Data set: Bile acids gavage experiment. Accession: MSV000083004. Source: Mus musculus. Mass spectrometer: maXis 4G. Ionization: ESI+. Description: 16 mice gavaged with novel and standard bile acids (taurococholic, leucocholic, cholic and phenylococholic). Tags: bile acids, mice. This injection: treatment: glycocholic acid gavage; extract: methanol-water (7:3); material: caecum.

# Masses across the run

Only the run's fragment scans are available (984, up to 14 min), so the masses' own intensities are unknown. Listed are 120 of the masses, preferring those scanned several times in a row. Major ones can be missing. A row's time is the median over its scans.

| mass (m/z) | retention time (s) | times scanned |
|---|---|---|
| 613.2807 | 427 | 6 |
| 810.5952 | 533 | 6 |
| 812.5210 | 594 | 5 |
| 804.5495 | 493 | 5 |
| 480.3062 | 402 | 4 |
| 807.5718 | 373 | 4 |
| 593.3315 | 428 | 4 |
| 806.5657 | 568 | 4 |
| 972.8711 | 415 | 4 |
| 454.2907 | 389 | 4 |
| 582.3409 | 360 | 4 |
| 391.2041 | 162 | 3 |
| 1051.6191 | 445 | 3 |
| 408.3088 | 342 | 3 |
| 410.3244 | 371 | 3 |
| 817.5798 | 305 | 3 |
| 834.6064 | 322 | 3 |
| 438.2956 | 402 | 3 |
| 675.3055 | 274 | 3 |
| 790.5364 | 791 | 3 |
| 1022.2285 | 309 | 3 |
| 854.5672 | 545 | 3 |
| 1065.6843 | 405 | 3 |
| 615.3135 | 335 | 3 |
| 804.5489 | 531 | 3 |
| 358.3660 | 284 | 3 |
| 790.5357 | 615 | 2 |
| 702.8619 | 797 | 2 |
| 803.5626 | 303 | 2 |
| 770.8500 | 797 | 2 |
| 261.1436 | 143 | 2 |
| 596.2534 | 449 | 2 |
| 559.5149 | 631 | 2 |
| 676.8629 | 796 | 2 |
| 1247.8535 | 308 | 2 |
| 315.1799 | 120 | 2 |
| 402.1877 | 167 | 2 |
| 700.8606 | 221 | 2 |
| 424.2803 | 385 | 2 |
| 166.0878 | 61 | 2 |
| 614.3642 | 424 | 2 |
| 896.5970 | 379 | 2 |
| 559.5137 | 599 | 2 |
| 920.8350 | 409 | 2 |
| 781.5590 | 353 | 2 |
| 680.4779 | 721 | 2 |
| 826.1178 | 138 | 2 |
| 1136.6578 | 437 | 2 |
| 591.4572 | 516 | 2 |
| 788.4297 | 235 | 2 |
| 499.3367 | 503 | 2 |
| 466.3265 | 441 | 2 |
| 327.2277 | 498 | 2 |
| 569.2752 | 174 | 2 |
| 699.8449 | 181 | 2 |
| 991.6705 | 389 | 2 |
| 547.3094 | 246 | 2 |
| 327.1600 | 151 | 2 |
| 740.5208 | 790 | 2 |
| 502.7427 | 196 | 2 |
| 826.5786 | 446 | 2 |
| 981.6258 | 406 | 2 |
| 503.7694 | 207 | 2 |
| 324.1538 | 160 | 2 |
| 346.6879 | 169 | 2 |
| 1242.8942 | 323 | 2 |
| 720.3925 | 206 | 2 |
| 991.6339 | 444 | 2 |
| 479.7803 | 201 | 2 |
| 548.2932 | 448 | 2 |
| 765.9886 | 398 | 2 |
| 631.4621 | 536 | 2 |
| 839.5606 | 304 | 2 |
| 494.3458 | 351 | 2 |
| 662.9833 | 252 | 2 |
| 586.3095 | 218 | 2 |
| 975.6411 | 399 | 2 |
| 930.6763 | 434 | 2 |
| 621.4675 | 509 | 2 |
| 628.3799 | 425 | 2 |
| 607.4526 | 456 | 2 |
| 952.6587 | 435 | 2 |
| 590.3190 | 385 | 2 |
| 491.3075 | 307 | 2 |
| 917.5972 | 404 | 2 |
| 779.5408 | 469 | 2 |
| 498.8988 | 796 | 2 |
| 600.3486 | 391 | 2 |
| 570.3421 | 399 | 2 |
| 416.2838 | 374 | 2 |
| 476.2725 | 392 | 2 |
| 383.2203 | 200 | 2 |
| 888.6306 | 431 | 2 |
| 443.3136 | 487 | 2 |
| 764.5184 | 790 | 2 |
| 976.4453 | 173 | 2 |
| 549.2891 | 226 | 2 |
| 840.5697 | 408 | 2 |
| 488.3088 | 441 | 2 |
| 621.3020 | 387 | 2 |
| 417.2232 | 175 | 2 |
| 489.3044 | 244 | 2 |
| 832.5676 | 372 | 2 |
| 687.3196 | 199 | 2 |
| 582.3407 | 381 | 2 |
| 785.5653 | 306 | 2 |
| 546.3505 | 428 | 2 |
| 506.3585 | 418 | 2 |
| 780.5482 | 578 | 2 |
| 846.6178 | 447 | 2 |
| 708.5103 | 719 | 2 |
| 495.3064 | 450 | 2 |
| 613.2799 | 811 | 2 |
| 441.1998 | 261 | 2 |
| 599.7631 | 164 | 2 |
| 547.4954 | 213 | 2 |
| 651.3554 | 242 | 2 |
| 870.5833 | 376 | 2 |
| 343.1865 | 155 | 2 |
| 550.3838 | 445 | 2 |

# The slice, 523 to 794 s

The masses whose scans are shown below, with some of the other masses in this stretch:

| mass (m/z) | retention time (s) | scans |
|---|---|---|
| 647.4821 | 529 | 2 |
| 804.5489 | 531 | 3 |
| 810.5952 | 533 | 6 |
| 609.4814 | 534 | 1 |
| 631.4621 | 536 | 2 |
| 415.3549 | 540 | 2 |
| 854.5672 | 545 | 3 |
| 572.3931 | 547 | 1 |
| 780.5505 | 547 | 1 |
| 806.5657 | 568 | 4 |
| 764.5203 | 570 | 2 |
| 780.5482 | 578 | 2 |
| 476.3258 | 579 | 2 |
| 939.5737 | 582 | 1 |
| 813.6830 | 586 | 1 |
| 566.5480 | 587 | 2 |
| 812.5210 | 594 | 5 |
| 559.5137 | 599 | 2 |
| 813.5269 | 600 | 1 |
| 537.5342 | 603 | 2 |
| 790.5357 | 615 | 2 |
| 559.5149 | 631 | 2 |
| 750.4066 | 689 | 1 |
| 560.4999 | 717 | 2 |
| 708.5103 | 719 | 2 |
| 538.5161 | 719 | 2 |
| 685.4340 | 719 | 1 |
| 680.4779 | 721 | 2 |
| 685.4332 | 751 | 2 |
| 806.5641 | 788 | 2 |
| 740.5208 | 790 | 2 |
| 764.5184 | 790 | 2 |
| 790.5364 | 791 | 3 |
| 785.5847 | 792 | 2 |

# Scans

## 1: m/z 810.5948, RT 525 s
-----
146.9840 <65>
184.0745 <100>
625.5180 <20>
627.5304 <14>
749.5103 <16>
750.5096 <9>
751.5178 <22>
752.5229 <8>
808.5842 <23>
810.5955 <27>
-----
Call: Ion formula C44H86NNaO8P+; adduct and structure open. Class: Glycerophospholipids.
Peak formulas, by exact mass: 146.9840 C4H4O4P+; 810.5955 C44H86NNaO8P+ (precursor)

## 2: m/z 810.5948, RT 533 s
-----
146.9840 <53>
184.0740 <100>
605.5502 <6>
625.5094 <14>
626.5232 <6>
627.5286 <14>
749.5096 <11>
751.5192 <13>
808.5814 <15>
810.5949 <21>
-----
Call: Ion formula C44H86NNaO8P+; adduct and structure open.
Peak formulas, by exact mass: 146.9840 C4H4O4P+; 626.5232 C35H74NNaO4P+; 810.5949 C44H86NNaO8P+ (precursor)

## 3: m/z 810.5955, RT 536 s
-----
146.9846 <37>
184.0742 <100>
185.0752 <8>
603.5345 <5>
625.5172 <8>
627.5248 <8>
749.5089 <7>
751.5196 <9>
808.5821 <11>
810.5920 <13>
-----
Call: Ion formula C44H86NNaO8P+; adduct and structure open.
Peak formulas, by exact mass: 146.9846 C4H4O4P+; 810.5920 C44H86NNaO8P+ (precursor)

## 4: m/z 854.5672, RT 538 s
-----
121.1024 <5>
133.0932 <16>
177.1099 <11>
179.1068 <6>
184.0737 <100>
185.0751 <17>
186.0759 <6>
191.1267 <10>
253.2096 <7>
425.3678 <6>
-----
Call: Level 3: PC 42:10 | C50H80NO8P | [M+H]+.
Peak formulas, by exact mass: 179.1068 C11H15O2+; 184.0737 C5H15NO4P+

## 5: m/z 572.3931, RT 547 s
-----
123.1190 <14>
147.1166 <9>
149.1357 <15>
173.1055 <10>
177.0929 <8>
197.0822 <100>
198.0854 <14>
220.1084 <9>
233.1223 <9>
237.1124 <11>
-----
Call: Tentative composition C34H54NO6+.
Peak formulas, by exact mass: 147.1166 C11H15+; 197.0822 C10H13O4+; 237.1124 C13H17O4+

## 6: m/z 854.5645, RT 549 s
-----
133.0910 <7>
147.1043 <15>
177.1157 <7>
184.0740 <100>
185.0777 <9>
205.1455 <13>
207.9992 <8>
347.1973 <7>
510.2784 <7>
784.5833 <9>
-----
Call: PC 42:10, C50H80NO8P, [M+H]+; phosphatidylcholine by its class-specific fragments.
Peak formulas, by exact mass: 147.1043 C10H13N+•; 184.0740 C5H15NO4P+; 205.1455 C13H19NO+•; 347.1973 C17H32O5P+; 510.2784 C30H41NO4P+

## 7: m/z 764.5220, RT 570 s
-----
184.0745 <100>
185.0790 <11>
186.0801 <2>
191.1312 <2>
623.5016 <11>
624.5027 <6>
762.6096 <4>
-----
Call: Ion formula C43H75NO8P+; adduct and structure open. Class: Glycerophospholipids.
Peak formulas, by exact mass: 184.0745 C5H15NO4P+

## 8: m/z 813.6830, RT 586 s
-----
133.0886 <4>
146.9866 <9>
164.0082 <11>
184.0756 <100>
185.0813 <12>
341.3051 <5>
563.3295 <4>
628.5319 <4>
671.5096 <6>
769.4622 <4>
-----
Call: Tentative composition C47H94N2O6P+.
Peak formulas, by exact mass: 184.0756 C12H10NO+; 341.3051 C21H41O3+

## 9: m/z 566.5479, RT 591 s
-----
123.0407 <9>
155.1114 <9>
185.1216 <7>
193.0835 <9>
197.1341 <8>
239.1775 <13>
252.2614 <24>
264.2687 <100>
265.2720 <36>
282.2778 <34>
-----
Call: Fragments are those of a ceramide. Mass fits Cer 18:1;O2/18:0, C36H71NO3, as [M+H]+.
Peak formulas, by exact mass: 264.2687 C18H34N+

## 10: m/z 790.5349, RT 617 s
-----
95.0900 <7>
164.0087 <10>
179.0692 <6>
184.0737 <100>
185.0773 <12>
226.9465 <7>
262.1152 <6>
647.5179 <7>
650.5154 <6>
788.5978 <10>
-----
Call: Ion formula C45H77NO8P+; adduct and structure open.
Peak formulas, by exact mass: 184.0737 C5H15NO4P+; 647.5179 C40H72O4P+

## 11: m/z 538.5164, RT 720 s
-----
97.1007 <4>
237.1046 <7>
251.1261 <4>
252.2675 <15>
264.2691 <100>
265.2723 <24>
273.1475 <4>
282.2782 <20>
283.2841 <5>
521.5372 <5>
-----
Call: Cer 18:1;O2/16:0, C34H67NO3, [M+H]+; ceramide by its class-specific fragments.
Peak formulas, by exact mass: 264.2691 C18H34N+; 282.2782 C18H36NO+

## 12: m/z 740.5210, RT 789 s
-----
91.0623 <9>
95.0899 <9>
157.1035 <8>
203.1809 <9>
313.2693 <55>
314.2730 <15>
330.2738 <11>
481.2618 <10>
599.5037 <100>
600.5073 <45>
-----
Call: PE 36:4, C41H74NO8P, [M+H]+; phosphatidylethanolamine by its class-specific fragments. Sum composition; the individual chains are not resolved.
Peak formulas, by exact mass: 599.5037 C39H67O4+

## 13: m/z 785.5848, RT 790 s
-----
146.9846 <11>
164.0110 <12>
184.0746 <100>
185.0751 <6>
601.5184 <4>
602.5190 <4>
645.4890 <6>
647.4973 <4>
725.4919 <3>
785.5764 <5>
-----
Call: Tentative composition C44H83NO8P+. What was isolated is the M+1 isotope of that ion.

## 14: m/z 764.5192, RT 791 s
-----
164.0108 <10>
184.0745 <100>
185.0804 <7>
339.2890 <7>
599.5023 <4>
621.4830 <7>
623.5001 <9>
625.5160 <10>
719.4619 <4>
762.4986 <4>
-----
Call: Ion formula C43H75NO8P+; adduct and structure open.
Peak formulas, by exact mass: 164.0108 C4H7NO4P+; 184.0745 C5H15NO4P+; 339.2890 C21H39O3+

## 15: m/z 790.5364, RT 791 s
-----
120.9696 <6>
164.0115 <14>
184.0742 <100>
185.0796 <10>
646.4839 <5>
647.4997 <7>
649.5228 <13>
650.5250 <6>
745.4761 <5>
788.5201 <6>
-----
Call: Ion formula C45H77NO8P+; adduct and structure open. Class: Glycerophospholipids.
Peak formulas, by exact mass: 120.9696 C2H2O4P+; 164.0115 C4H7NO4P+; 184.0742 C5H15NO4P+; 649.5228 C43H69O4+

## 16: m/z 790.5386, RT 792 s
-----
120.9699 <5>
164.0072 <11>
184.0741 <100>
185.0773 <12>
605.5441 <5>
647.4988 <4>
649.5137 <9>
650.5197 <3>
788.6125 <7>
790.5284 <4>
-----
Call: Ion formula C45H77NO8P+; adduct and structure open.
Peak formulas, by exact mass: 184.0741 C5H15NO4P+

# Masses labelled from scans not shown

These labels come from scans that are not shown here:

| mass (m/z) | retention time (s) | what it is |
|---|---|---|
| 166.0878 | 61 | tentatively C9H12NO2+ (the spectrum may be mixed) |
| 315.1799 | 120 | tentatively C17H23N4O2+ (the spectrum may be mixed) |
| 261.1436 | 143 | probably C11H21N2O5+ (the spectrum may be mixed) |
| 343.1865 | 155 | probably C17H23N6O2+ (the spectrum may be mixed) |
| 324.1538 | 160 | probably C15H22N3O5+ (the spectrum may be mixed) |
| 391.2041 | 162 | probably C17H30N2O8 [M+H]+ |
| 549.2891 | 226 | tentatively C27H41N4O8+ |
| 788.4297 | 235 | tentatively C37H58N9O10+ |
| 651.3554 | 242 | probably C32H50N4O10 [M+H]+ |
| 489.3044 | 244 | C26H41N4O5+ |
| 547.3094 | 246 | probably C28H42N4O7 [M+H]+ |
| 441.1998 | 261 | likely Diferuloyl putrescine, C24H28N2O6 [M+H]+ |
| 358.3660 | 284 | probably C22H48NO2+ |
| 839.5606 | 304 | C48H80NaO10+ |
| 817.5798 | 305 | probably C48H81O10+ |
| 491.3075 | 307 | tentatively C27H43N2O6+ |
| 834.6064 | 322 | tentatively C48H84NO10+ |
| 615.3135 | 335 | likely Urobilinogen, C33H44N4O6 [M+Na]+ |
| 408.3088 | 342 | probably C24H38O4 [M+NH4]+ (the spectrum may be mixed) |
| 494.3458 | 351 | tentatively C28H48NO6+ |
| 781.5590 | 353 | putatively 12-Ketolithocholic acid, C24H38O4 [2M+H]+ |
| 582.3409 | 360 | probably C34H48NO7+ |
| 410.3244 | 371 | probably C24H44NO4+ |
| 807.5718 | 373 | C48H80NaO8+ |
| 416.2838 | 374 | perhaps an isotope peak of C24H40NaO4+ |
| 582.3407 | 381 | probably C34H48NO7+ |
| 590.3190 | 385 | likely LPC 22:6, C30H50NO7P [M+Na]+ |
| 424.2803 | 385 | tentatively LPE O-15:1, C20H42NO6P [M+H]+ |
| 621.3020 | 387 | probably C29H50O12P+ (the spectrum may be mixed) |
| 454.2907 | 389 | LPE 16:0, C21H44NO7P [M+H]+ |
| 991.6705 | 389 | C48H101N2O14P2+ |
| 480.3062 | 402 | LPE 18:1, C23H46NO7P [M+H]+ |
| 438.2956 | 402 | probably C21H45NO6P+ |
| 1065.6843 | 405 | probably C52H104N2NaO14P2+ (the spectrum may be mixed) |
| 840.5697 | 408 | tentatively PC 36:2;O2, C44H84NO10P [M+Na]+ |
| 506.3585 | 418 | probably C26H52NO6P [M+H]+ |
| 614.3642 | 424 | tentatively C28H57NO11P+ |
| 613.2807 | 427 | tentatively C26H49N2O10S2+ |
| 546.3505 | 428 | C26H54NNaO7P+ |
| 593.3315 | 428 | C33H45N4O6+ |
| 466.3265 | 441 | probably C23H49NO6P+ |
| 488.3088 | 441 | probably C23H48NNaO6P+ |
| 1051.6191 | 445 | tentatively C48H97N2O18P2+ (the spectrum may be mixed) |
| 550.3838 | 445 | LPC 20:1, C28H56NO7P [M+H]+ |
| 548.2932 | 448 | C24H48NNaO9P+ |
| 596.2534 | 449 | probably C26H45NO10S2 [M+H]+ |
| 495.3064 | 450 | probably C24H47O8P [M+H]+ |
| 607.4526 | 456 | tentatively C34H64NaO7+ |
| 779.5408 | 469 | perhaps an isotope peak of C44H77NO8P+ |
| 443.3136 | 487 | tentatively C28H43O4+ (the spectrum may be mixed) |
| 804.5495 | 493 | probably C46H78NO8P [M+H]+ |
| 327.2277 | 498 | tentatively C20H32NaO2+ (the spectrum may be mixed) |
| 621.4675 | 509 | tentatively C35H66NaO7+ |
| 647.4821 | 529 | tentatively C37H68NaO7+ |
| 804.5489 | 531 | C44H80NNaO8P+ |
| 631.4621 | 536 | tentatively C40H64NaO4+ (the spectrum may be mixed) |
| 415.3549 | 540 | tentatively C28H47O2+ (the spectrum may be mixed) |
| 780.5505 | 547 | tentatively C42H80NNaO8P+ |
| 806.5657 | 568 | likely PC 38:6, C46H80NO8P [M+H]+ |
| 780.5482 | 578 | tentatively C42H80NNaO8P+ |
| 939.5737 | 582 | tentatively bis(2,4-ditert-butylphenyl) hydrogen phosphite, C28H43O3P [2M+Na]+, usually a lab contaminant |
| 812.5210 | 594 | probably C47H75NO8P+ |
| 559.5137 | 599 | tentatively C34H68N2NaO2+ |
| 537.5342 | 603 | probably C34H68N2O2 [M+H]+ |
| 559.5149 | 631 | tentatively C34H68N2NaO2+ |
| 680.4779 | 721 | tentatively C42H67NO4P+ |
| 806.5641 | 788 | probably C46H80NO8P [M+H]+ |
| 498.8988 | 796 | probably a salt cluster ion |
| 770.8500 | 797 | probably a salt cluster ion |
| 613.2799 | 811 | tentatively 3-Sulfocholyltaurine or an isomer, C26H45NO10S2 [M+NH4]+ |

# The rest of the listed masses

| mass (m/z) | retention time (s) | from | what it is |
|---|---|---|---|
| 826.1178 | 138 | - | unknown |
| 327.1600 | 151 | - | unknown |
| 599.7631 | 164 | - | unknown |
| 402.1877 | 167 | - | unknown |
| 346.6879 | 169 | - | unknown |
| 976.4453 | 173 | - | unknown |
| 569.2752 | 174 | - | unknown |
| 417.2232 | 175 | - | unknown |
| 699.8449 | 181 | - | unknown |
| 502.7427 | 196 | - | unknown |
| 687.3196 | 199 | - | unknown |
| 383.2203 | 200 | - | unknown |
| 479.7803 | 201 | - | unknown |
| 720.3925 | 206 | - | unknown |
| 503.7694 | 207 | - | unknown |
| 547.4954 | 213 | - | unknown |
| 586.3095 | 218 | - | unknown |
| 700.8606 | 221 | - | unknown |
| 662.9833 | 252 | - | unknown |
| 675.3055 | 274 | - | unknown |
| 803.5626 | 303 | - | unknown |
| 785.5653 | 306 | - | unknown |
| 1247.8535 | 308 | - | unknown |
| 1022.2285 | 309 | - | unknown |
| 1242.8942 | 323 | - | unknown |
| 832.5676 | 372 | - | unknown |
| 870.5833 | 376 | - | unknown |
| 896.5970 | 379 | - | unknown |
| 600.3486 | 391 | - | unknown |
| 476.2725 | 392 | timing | probably [M+Na]+ of the molecule that gives 454.2907 (LPE 16:0) |
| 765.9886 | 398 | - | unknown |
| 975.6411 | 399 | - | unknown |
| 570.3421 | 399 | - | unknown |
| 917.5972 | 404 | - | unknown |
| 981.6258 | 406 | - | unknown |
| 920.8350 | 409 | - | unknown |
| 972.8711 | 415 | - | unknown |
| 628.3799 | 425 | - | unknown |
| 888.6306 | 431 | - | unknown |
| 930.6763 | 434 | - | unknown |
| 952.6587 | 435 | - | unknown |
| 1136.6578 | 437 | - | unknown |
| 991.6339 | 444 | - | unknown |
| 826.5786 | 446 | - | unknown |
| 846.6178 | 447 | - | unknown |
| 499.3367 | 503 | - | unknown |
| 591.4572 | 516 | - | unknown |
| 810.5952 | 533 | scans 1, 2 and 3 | C44H86NNaO8P+ |
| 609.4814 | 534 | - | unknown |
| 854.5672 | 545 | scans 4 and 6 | PC 42:10, C50H80NO8P [M+H]+ |
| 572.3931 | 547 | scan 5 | tentatively C34H54NO6+ |
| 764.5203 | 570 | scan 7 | C43H75NO8P+ |
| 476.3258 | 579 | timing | probably [M+NH4]+ of the molecule that gives 939.5737 (C28H43O3P), usually a lab contaminant |
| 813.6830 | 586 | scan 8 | tentatively C47H94N2O6P+ |
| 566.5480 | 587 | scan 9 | Cer 18:1;O2/18:0, C36H71NO3 [M+H]+ |
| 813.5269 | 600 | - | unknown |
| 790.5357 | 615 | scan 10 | C45H77NO8P+ |
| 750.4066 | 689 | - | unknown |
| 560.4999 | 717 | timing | probably [M+Na]+ of the molecule that gives 538.5161 (Cer 18:1;O2/16:0) |
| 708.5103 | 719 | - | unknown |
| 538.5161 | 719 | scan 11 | Cer 18:1;O2/16:0, C34H67NO3 [M+H]+ |
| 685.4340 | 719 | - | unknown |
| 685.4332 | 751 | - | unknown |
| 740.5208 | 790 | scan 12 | PE 36:4, C41H74NO8P [M+H]+ |
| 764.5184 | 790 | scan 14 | C43H75NO8P+ |
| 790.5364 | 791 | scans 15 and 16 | C45H77NO8P+ |
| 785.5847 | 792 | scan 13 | perhaps an isotope peak of C44H83NO8P+ |
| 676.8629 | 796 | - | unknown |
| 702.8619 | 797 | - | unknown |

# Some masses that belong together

- At 389 s, 2 masses probably come from one molecule, LPE 16:0 (C21H44NO7P): 454.2907 [M+H]+ and 476.2725 [M+Na]+.
- At 582 s, 2 masses probably come from one molecule, tentatively bis(2,4-ditert-butylphenyl) hydrogen phosphite (C28H43O3P), usually a lab contaminant: 939.5737 [2M+Na]+ and 476.3258 [M+NH4]+.
- At 719 s, 2 masses probably come from one molecule, Cer 18:1;O2/16:0 (C34H67NO3): 538.5161 [M+H]+ and 560.4999 [M+Na]+.